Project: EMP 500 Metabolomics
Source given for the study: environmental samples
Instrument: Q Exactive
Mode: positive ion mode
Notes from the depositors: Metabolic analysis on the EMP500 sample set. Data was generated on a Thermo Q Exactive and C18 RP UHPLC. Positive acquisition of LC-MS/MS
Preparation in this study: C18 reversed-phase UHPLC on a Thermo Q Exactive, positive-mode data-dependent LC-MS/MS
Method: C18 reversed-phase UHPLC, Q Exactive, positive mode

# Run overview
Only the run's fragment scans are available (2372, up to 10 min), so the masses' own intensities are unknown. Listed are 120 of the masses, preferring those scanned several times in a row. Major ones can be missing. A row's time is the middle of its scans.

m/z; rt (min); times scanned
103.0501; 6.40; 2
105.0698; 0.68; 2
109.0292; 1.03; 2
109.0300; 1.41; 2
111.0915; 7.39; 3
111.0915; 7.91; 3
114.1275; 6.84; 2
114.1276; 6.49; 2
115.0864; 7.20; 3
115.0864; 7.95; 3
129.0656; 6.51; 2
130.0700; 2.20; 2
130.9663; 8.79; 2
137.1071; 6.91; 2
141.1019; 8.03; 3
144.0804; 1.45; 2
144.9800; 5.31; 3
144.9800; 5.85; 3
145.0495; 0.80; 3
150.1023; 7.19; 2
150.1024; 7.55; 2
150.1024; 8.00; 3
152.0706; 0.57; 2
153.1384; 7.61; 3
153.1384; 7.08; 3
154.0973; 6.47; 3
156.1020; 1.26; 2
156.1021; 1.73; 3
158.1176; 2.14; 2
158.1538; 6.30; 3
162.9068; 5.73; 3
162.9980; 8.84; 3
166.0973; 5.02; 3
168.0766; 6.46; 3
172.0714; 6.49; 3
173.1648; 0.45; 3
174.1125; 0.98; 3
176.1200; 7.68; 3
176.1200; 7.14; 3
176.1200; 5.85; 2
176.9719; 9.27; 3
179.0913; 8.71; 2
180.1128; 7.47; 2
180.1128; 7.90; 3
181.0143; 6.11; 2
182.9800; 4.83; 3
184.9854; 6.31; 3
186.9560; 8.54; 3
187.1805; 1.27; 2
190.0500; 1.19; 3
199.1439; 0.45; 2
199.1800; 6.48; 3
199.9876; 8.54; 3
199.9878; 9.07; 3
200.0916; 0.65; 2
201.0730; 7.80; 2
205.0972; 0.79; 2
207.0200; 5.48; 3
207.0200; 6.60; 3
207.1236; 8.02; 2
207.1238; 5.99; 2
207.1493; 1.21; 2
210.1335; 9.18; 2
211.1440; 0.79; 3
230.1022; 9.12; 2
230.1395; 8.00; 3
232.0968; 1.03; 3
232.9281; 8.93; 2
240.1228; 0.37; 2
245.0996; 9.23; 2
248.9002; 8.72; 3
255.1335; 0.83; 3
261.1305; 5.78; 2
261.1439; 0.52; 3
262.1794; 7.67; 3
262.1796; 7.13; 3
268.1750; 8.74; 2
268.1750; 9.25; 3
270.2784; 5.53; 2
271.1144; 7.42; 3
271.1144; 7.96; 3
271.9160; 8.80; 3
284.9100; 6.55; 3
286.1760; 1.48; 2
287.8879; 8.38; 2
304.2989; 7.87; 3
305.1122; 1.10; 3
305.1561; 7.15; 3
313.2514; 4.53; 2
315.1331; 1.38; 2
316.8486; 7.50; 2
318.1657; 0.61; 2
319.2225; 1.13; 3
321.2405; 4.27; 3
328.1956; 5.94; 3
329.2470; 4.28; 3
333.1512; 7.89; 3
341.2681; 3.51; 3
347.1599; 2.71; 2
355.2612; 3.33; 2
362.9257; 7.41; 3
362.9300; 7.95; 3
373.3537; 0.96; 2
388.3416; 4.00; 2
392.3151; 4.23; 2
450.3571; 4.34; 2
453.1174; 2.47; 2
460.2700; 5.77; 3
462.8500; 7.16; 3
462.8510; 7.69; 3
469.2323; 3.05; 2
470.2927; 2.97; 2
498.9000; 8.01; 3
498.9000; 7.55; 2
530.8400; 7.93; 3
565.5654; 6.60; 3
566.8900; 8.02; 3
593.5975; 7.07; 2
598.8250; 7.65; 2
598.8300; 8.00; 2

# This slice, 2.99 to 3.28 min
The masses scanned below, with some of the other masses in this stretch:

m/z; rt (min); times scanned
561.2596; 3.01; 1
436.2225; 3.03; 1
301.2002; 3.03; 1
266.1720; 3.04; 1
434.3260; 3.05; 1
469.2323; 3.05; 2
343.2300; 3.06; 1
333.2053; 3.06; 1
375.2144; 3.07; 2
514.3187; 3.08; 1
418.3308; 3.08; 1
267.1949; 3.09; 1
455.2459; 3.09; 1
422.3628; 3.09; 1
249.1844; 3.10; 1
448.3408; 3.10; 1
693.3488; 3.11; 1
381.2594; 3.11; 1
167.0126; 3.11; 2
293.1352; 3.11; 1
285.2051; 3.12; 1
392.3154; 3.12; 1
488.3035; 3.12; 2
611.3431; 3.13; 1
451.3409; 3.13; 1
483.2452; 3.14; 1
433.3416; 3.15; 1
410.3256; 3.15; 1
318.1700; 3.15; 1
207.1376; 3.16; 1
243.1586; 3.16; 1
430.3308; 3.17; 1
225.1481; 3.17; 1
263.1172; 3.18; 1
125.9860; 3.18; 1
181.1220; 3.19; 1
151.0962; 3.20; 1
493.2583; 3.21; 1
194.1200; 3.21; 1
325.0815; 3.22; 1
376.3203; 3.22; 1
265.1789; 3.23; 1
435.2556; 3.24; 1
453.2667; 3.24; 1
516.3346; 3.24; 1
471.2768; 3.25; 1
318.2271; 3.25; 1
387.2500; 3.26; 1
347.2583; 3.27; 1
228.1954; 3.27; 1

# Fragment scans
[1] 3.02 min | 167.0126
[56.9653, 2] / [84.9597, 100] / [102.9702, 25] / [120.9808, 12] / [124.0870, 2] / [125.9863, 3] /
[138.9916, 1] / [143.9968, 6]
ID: Likely calcium adduct ion: CaC5H7N2O2+. Confidence 0.89.

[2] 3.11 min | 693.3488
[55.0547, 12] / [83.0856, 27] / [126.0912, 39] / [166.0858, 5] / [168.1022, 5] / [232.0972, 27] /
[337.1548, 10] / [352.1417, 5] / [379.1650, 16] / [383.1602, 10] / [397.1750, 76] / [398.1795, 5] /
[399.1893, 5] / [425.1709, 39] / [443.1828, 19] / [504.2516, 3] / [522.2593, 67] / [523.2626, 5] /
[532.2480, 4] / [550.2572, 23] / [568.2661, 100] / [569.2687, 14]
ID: Fragments with one fitting formula: 83.0856 C6H11+, 55.0547 C4H7+.

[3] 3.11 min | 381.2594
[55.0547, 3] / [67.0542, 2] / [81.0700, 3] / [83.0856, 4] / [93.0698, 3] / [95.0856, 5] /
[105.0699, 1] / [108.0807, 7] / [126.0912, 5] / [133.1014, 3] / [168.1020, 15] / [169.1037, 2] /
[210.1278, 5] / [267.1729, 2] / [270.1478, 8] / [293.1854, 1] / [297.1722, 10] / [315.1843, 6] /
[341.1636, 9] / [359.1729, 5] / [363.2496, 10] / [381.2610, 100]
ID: Precursor loses H2O to 363.2496. Fragments with one fitting formula: 133.1014 C10H13+, 108.0807 C7H10N+, 105.0699 C8H9+, 95.0856 C7H11+, 93.0698 C7H9+, 83.0856 C6H11+, 81.0700 C6H9+, 67.0542 C5H7+, 55.0547 C4H7+.

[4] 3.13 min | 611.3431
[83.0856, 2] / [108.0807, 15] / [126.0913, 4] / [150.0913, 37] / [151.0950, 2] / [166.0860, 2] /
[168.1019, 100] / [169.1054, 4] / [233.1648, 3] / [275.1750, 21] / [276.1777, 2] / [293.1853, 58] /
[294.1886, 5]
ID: Tentative composition C33H47N4O7+. Confidence 0.83. Class: Tetrapyrroles and derivatives. A better scan would help confirm this.
Peaks:
108.0807: C7H10N+
126.0913: C7H12NO+
150.0913: C9H12NO+
168.1019: C9H14NO2+
275.1750: C16H23N2O2+
293.1853: C16H25N2O3+

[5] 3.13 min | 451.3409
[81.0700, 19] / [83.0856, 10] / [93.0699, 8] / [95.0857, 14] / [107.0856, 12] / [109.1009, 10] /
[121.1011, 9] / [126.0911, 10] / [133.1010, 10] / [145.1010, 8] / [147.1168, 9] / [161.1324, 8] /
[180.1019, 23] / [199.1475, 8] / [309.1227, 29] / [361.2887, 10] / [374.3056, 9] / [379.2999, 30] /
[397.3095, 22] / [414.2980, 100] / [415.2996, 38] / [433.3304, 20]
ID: Tentative composition C27H47O5+. Much of the strong signal is not assigned to this ion.

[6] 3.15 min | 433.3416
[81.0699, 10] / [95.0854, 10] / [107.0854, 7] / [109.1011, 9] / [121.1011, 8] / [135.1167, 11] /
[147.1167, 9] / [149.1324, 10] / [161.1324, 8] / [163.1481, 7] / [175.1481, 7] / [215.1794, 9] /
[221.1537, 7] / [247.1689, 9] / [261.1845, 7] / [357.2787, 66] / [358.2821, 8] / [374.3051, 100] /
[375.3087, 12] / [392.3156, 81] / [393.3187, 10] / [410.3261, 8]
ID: Tentative composition C26H45N2O3+. Another ion of the same compound would help confirm this. Confidence 0.69.
Peaks:
81.0699: C6H9+
95.0854: C7H11+
107.0854: C8H11+
109.1011: C8H13+
121.1011: C9H13+
135.1167: C10H15+
147.1167: C11H15+
149.1324: C11H17+
161.1324: C12H17+
163.1481: C12H19+
175.1481: C13H19+
215.1794: C16H23+
221.1537: C14H21O2+
247.1689: C16H23O2+ loss of C10H22N2O
261.1845: C17H25O2+ loss of C9H20N2O
357.2787: C24H37O2+ loss of C2H8N2O
374.3051: C24H40NO2+ loss of C2H5NO
392.3156: C24H42NO3+ loss of C2H3N

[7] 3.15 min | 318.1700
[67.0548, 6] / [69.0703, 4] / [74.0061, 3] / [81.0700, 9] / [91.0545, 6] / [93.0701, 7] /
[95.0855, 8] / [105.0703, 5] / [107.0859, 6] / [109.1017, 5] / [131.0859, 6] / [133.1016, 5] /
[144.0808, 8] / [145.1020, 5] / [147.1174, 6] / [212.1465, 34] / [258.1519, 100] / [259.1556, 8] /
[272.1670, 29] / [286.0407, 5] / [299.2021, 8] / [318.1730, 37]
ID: Tentative composition C15H28NO4S+. Confidence 0.79.
Peaks:
67.0548: C5H7+
69.0703: C5H9+
81.0700: C6H9+
91.0545: C7H7+
93.0701: C7H9+
95.0855: C7H11+
105.0703: C8H9+
107.0859: C8H11+
109.1017: C8H13+
131.0859: C10H11+
133.1016: C10H13+
144.0808: C10H10N+
145.1020: C11H13+
147.1174: C11H15+
212.1465: C12H22NS+ loss of C3H6O4
258.1519: C13H24NO2S+ loss of C2H4O2
272.1670: C14H26NO2S+ loss of CH2O2
318.1730: C15H28NO4S+ (precursor)

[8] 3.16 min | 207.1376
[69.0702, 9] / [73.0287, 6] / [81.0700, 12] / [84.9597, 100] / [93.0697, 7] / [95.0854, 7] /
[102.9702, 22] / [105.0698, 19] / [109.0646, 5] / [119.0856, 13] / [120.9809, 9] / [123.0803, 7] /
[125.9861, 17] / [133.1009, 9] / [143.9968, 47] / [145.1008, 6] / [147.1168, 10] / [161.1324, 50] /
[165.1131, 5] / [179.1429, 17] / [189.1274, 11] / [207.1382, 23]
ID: C13H19O2+; most likely C13H18O2 as [M+H]+. No structure assigned. Much of the strong signal is not assigned to this ion.

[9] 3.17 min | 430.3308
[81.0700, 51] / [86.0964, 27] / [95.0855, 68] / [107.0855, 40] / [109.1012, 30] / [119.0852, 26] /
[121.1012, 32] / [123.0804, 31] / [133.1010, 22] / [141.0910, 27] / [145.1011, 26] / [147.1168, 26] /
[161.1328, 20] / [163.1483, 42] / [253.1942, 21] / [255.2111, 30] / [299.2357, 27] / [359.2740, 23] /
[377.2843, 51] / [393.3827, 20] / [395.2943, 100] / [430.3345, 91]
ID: Ion formula C27H44NO3+; adduct and structure open. Another ion of the same compound would help confirm this. Confidence 0.90.
Peaks:
81.0700: C6H9+
86.0964: C5H12N+
95.0855: C7H11+
107.0855: C8H11+
109.1012: C8H13+
119.0852: C9H11+
121.1012: C9H13+
123.0804: C8H11O+
133.1010: C10H13+
141.0910: C8H13O2+
145.1011: C11H13+
147.1168: C11H15+
161.1328: C12H17+
163.1483: C12H19+
253.1942: C19H25+ loss of C8H19NO3
255.2111: C19H27+ loss of C8H17NO3
299.2357: C21H31O+ loss of C6H13NO2
359.2740: C27H35+
377.2843: C27H37O+ loss of 2 H2O + NH3
395.2943: C27H39O2+ loss of H2O + NH3
430.3345: C27H44NO3+ (precursor)

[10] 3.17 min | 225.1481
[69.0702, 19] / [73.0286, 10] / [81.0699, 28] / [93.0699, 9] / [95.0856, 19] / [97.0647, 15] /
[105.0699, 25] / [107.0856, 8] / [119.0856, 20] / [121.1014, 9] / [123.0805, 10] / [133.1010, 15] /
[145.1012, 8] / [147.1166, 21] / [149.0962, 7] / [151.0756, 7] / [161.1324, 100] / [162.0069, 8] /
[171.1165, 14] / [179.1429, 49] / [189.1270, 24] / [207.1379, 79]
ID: Ion formula C13H21O3+; adduct and structure open. Confidence 1.00.
Peaks:
69.0702: C5H9+ loss of C8H12O3
73.0286: C3H5O2+ loss of C10H16O
81.0699: C6H9+ loss of C7H12O3
93.0699: C7H9+ loss of C6H12O3
95.0856: C7H11+ loss of C6H10O3
97.0647: C6H9O+ loss of C7H12O2
105.0699: C8H9+ loss of C5H12O3
107.0856: C8H11+ loss of C5H10O3
119.0856: C9H11+ loss of C4H10O3
121.1014: C9H13+ loss of C4H8O3
123.0805: C8H11O+ loss of C5H10O2
133.1010: C10H13+ loss of C3H8O3
145.1012: C11H13+
147.1166: C11H15+ loss of C2H6O3
149.0962: C10H13O+ loss of C3H8O2
151.0756: C9H11O2+ loss of C4H10O
161.1324: C12H17+ loss of CH2O2 + H2O
171.1165: C13H15+ loss of 3 H2O
179.1429: C12H19O+ loss of CH2O2
189.1270: C13H17O+ loss of 2 H2O
207.1379: C13H19O2+ loss of H2O

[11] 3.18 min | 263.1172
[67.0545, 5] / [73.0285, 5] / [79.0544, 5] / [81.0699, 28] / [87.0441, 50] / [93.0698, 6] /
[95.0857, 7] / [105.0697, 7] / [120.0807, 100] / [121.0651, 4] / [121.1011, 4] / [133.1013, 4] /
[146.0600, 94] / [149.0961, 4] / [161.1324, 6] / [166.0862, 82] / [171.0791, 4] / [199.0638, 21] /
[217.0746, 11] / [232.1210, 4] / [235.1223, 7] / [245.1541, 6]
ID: Precursor loses C2H6O to 217.0746. Fragments with one fitting formula: 120.0807 C8H10N+, 105.0697 C8H9+, 95.0857 C7H11+, 93.0698 C7H9+, 87.0441 C4H7O2+, 81.0699 C6H9+, 79.0544 C6H7+.

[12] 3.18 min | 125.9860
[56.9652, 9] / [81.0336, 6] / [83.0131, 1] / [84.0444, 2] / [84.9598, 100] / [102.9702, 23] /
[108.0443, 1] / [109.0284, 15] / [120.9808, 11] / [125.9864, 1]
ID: Likely calcium adduct ion: CaC3H4NO2+. Confidence 0.65.

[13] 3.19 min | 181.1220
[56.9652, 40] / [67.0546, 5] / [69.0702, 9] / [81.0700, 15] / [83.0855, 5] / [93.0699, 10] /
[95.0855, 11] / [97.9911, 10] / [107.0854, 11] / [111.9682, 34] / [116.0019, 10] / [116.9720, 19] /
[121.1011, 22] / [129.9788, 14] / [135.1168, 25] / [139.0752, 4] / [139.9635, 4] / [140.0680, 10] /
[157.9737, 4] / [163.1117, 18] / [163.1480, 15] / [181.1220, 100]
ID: Ion formula C11H17O2+; adduct and structure open.

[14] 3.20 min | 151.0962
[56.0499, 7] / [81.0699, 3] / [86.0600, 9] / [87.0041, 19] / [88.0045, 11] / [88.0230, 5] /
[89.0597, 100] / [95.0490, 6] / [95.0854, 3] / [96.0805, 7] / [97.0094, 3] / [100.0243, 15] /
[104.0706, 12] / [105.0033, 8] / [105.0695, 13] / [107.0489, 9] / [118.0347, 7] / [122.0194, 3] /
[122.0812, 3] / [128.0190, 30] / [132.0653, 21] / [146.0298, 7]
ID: [M+H]+ of C6H14O4; best candidate, uncertain: Triethylene glycol, OCCOCCOCCO. Much of the strong signal is not assigned to this ion.

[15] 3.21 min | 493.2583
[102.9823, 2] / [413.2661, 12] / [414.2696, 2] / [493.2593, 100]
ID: C25H42NaO6S+; most likely C25H42O6S as [M+Na]+. No structure assigned. Confidence 0.74. Class: Steroids and steroid derivatives. Another ion of the same compound would help confirm this.
Peaks:
102.9823: CH4NaO2S+
413.2661: C24H38NaO4+ loss of CH4O2S
493.2593: C25H42NaO6S+ (precursor)

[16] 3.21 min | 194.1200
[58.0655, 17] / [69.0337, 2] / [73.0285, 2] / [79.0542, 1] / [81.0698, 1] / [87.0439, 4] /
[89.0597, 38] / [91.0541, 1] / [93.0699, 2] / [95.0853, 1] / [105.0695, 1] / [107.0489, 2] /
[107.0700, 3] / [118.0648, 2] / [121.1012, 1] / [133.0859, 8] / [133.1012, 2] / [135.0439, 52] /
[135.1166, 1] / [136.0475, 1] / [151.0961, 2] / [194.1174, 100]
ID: C11H16NO2+; most likely C11H15NO2 as [M+H]+. No structure assigned. Confidence 0.81.
Structure candidates for C11H15NO2 [M+H]+, most likely first:
Butyl 4-aminobenzoate, CCCCOC(=O)c1ccc(N)cc1, p=0.20
pentyl pyridine-4-carboxylate, CCCCCOC(=O)c1ccncc1, p=0.04
none of these, p=0.76
Peaks:
58.0655: C3H8N+ loss of C8H8O2
69.0337: C4H5O+ loss of C7H11NO
87.0439: C4H7O2+ loss of C7H9N
135.0439: C8H7O2+ loss of C3H9N
194.1174: C11H16NO2+ (precursor)

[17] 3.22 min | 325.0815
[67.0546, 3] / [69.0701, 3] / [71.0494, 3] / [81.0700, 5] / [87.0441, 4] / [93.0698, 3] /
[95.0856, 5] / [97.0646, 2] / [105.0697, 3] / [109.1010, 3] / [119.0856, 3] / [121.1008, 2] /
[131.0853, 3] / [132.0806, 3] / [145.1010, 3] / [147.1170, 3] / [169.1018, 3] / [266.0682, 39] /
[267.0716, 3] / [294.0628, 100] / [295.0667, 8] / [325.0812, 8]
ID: Ranked ion formulas (unconfirmed): C17H13N2O5+, score 0.56. The first would be C17H12N2O5 as [M+H]+.

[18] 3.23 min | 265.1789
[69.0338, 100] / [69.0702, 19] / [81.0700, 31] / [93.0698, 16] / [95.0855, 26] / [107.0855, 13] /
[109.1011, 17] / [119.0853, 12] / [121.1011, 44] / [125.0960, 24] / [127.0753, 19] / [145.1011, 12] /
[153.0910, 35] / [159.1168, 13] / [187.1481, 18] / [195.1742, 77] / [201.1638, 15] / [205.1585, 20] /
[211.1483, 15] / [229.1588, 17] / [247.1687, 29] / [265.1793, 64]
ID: Ion formula C16H25O3+; adduct and structure open. Confidence 0.99.
Peaks:
69.0338: C4H5O+ loss of C12H20O2
69.0702: C5H9+ loss of C11H16O3
81.0700: C6H9+ loss of C10H16O3
93.0698: C7H9+ loss of C9H16O3
95.0855: C7H11+ loss of C9H14O3
107.0855: C8H11+ loss of C8H14O3
109.1011: C8H13+ loss of C8H12O3
119.0853: C9H11+ loss of C7H14O3
121.1011: C9H13+ loss of C7H12O3
125.0960: C8H13O+ loss of C8H12O2
127.0753: C7H11O2+ loss of C9H14O
145.1011: C11H13+ loss of C5H12O3
153.0910: C9H13O2+ loss of C7H12O
159.1168: C12H15+ loss of C4H10O3
187.1481: C14H19+ loss of C2H6O3
195.1742: C13H23O+ loss of C3H2O2
201.1638: C15H21+ loss of CH2O2 + H2O
205.1585: C14H21O+ loss of C2H4O2
211.1483: C16H19+ loss of 3 H2O
229.1588: C16H21O+ loss of 2 H2O
247.1687: C16H23O2+ loss of H2O
265.1793: C16H25O3+ (precursor)

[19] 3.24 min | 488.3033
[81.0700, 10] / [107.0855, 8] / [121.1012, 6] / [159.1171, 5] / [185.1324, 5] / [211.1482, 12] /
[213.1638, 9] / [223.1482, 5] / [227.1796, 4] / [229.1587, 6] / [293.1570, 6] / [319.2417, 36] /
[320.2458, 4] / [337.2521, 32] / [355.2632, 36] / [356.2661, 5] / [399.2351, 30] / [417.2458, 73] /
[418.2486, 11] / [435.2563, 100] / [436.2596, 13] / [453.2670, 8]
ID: C25H46NO6S+; most likely C25H42O6S as [M+NH4]+. No structure assigned. Confidence 0.80. Class: Steroids and steroid derivatives.
Structure candidates for C25H42O6S [M+NH4]+, most likely first:
CC(CCC(=O)O)C1CCC2C3C(O)CC4CC(S(C)(=O)=O)CCC4(C)C3CC(O)C12C (in silico), p=0.09
CC(CCC(=O)S(C)(=O)=O)C1CCC2C3C(O)CC4CC(O)CCC4(C)C3CC(O)C12C (in silico), p=0.04
CC(CCC(=O)O)C1CCC2C3C(O)CC4CC(O)CC(S(C)(=O)=O)C4(C)C3CCC12C, p=0.03
none of these, p=0.84
Peaks:
81.0700: C6H9+
107.0855: C8H11+
121.1012: C9H13+
159.1171: C12H15+
185.1324: C14H17+
211.1482: C16H19+
213.1638: C16H21+
223.1482: C17H19+
227.1796: C17H23+
229.1587: C16H21O+
319.2417: C24H31+
337.2521: C24H33O+
355.2632: C24H35O2+
399.2351: C25H35O2S+
417.2458: C25H37O3S+
435.2563: C25H39O4S+ loss of 2 H2O + NH3
453.2670: C25H41O5S+ loss of H2O + NH3

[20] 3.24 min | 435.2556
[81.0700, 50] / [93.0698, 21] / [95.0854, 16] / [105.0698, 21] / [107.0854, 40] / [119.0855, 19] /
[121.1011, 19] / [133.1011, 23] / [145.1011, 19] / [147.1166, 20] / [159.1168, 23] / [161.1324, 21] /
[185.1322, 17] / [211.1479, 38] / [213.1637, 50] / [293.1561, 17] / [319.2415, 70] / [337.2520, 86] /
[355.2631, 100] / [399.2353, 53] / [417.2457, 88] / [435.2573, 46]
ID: C25H39O4S+; most likely C25H42O6S as [M+H-2H2O]+. No structure assigned. Confidence 0.70.
Structure candidates for C25H42O6S [M+H-2H2O]+, most likely first:
CC(CCC(=O)O)C1CCC2C3C(O)CC4CC(S(C)(=O)=O)CCC4(C)C3CC(O)C12C (in silico), p=0.12
none of these, p=0.88
Peaks:
81.0700: C6H9+
93.0698: C7H9+
95.0854: C7H11+
105.0698: C8H9+
107.0854: C8H11+
119.0855: C9H11+
121.1011: C9H13+
133.1011: C10H13+
145.1011: C11H13+
147.1166: C11H15+
159.1168: C12H15+
161.1324: C12H17+
185.1322: C14H17+
211.1479: C16H19+
213.1637: C16H21+
293.1561: C17H25O2S+ loss of C8H14O2
319.2415: C24H31+
337.2520: C24H33O+
355.2631: C24H35O2+ loss of CH4O2S
399.2353: C25H35O2S+ loss of 2 H2O
417.2457: C25H37O3S+ loss of H2O
435.2573: C25H39O4S+ (precursor)

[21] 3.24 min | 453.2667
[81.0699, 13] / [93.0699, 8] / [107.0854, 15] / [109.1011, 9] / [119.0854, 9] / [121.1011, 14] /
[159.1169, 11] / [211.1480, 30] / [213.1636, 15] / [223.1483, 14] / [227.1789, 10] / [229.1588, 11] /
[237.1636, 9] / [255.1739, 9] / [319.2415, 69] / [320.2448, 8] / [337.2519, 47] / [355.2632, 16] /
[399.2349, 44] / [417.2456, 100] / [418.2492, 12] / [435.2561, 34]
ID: Appears at about the same time as scan 20, and together they fit one molecule, C25H42O6S, as [M+H-2H2O]+ there and [M+H-H2O]+ here. So this ion is probably C25H41O5S+.
Peaks:
81.0699: C6H9+
93.0699: C7H9+
107.0854: C8H11+
109.1011: C8H13+
119.0854: C9H11+
121.1011: C9H13+
159.1169: C12H15+
211.1480: C16H19+
213.1636: C16H21+
223.1483: C17H19+
227.1789: C17H23+
229.1588: C16H21O+
237.1636: C18H21+
255.1739: C18H23O+
319.2415: C24H31+
337.2519: C24H33O+
355.2632: C24H35O2+
399.2349: C25H35O2S+ loss of 3 H2O
417.2456: C25H37O3S+ loss of 2 H2O
435.2561: C25H39O4S+ loss of H2O

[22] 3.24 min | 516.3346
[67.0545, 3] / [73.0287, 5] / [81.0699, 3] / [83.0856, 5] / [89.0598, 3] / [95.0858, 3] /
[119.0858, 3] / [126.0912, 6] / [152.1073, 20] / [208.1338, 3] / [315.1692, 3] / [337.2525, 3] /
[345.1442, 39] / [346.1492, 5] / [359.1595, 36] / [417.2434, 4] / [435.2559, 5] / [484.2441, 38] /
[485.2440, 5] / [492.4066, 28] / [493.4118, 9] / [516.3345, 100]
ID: Fragments with one fitting formula: 152.1073 C9H14NO+, 119.0858 C9H11+, 95.0858 C7H11+, 89.0598 C4H9O2+, 83.0856 C6H11+, 81.0699 C6H9+, 73.0287 C3H5O2+, 67.0545 C5H7+.

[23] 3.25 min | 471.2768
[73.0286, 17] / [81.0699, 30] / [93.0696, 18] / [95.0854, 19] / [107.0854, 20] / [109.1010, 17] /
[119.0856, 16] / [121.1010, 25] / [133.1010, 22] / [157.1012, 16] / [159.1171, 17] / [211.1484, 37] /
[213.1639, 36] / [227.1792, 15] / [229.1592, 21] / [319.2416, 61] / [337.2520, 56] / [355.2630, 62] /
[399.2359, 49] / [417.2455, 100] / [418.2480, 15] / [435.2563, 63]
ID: Comes out with scan 15, and together they fit one molecule, C25H42O6S, as [M+Na]+ there and [M+H]+ here. The ion is then C25H43O6S+.
Structure candidates for C25H42O6S [M+H]+, most likely first:
CC(CCC(=O)O)C1CCC2C3C(O)CC4CC(S(C)(=O)=O)CCC4(C)C3CC(O)C12C (in silico), p=0.12
CC(CCC(=O)O)C1CCC2C3C(O)CC4CC(O)CC(S(C)(=O)=O)C4(C)C3CCC12C, p=0.03
none of these, p=0.85
Peaks:
73.0286: C3H5O2+
81.0699: C6H9+
93.0696: C7H9+
95.0854: C7H11+
107.0854: C8H11+
109.1010: C8H13+
119.0856: C9H11+
121.1010: C9H13+
133.1010: C10H13+
157.1012: C12H13+
159.1171: C12H15+
211.1484: C16H19+
213.1639: C16H21+
227.1792: C17H23+
229.1592: C16H21O+
319.2416: C24H31+
337.2520: C24H33O+
355.2630: C24H35O2+
399.2359: C25H35O2S+
417.2455: C25H37O3S+ loss of 3 H2O
435.2563: C25H39O4S+ loss of 2 H2O

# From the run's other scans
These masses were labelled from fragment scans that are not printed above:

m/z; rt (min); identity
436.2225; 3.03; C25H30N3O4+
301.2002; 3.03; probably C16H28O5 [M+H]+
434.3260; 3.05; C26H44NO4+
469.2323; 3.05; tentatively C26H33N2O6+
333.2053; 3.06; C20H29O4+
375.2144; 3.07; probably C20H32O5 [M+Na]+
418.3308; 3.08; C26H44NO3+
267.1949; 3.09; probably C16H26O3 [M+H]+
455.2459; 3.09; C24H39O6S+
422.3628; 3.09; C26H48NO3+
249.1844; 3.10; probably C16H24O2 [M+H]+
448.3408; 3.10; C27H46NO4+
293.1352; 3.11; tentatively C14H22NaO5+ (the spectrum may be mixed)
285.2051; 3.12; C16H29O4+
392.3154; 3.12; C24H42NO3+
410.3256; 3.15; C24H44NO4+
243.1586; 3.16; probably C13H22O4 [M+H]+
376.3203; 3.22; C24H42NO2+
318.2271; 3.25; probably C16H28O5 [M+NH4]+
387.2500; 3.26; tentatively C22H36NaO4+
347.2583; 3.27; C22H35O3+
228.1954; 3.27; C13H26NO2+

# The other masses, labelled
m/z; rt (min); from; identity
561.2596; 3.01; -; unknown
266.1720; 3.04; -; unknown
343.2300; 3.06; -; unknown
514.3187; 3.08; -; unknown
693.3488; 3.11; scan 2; unknown
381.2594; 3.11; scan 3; unknown
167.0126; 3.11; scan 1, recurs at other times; probably a calcium adduct ion (perhaps background, or a peak's tail)
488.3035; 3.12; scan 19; probably C25H42O6S [M+NH4]+
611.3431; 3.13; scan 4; tentatively C33H47N4O7+
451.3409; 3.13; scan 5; tentatively C27H47O5+ (the spectrum may be mixed)
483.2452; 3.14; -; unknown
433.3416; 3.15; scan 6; tentatively C26H45N2O3+
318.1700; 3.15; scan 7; tentatively C15H28NO4S+
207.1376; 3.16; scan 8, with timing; probably [M+H-2H2O]+ of the molecule that gives 243.1586 (C13H22O4)
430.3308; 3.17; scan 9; probably C27H44NO3+
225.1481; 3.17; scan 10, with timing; probably [M+H-H2O]+ of the molecule that gives 243.1586 (C13H22O4)
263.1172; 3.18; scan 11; unknown
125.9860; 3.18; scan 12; probably a calcium adduct ion
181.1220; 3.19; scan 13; probably C11H17O2+
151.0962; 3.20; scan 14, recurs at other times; tentatively Triethylene glycol, C6H14O4 [M+H]+ (the spectrum may be mixed), usually a lab contaminant (perhaps background, or a peak's tail)
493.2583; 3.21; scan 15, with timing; probably [M+Na]+ of the molecule that gives 471.2768 (C25H42O6S)
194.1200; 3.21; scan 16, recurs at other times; probably C11H15NO2 [M+H]+ (perhaps background, or a peak's tail)
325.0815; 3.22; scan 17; unknown
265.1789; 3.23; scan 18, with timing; probably [M+H-2H2O]+ of the molecule that gives 318.2271 (C16H28O5)
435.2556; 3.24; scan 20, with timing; probably [M+H-2H2O]+ of the molecule that gives 471.2768 (C25H42O6S)
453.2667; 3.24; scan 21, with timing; probably [M+H-H2O]+ of the molecule that gives 471.2768 (C25H42O6S)
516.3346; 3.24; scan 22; unknown
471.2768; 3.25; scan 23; probably C25H42O6S [M+H]+

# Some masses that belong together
- At 3.16 min, 3 masses probably come from one molecule, C13H22O4: 243.1586 [M+H]+, 225.1481 [M+H-H2O]+ and 207.1376 [M+H-2H2O]+.
- At 3.25 min, 4 masses probably come from one molecule, C25H42O6S: 471.2768 [M+H]+, 493.2583 [M+Na]+, 453.2667 [M+H-H2O]+ and 435.2556 [M+H-2H2O]+.
- At 3.25 min, 2 masses probably come from one molecule, C16H28O5: 318.2271 [M+NH4]+ and 265.1789 [M+H-2H2O]+.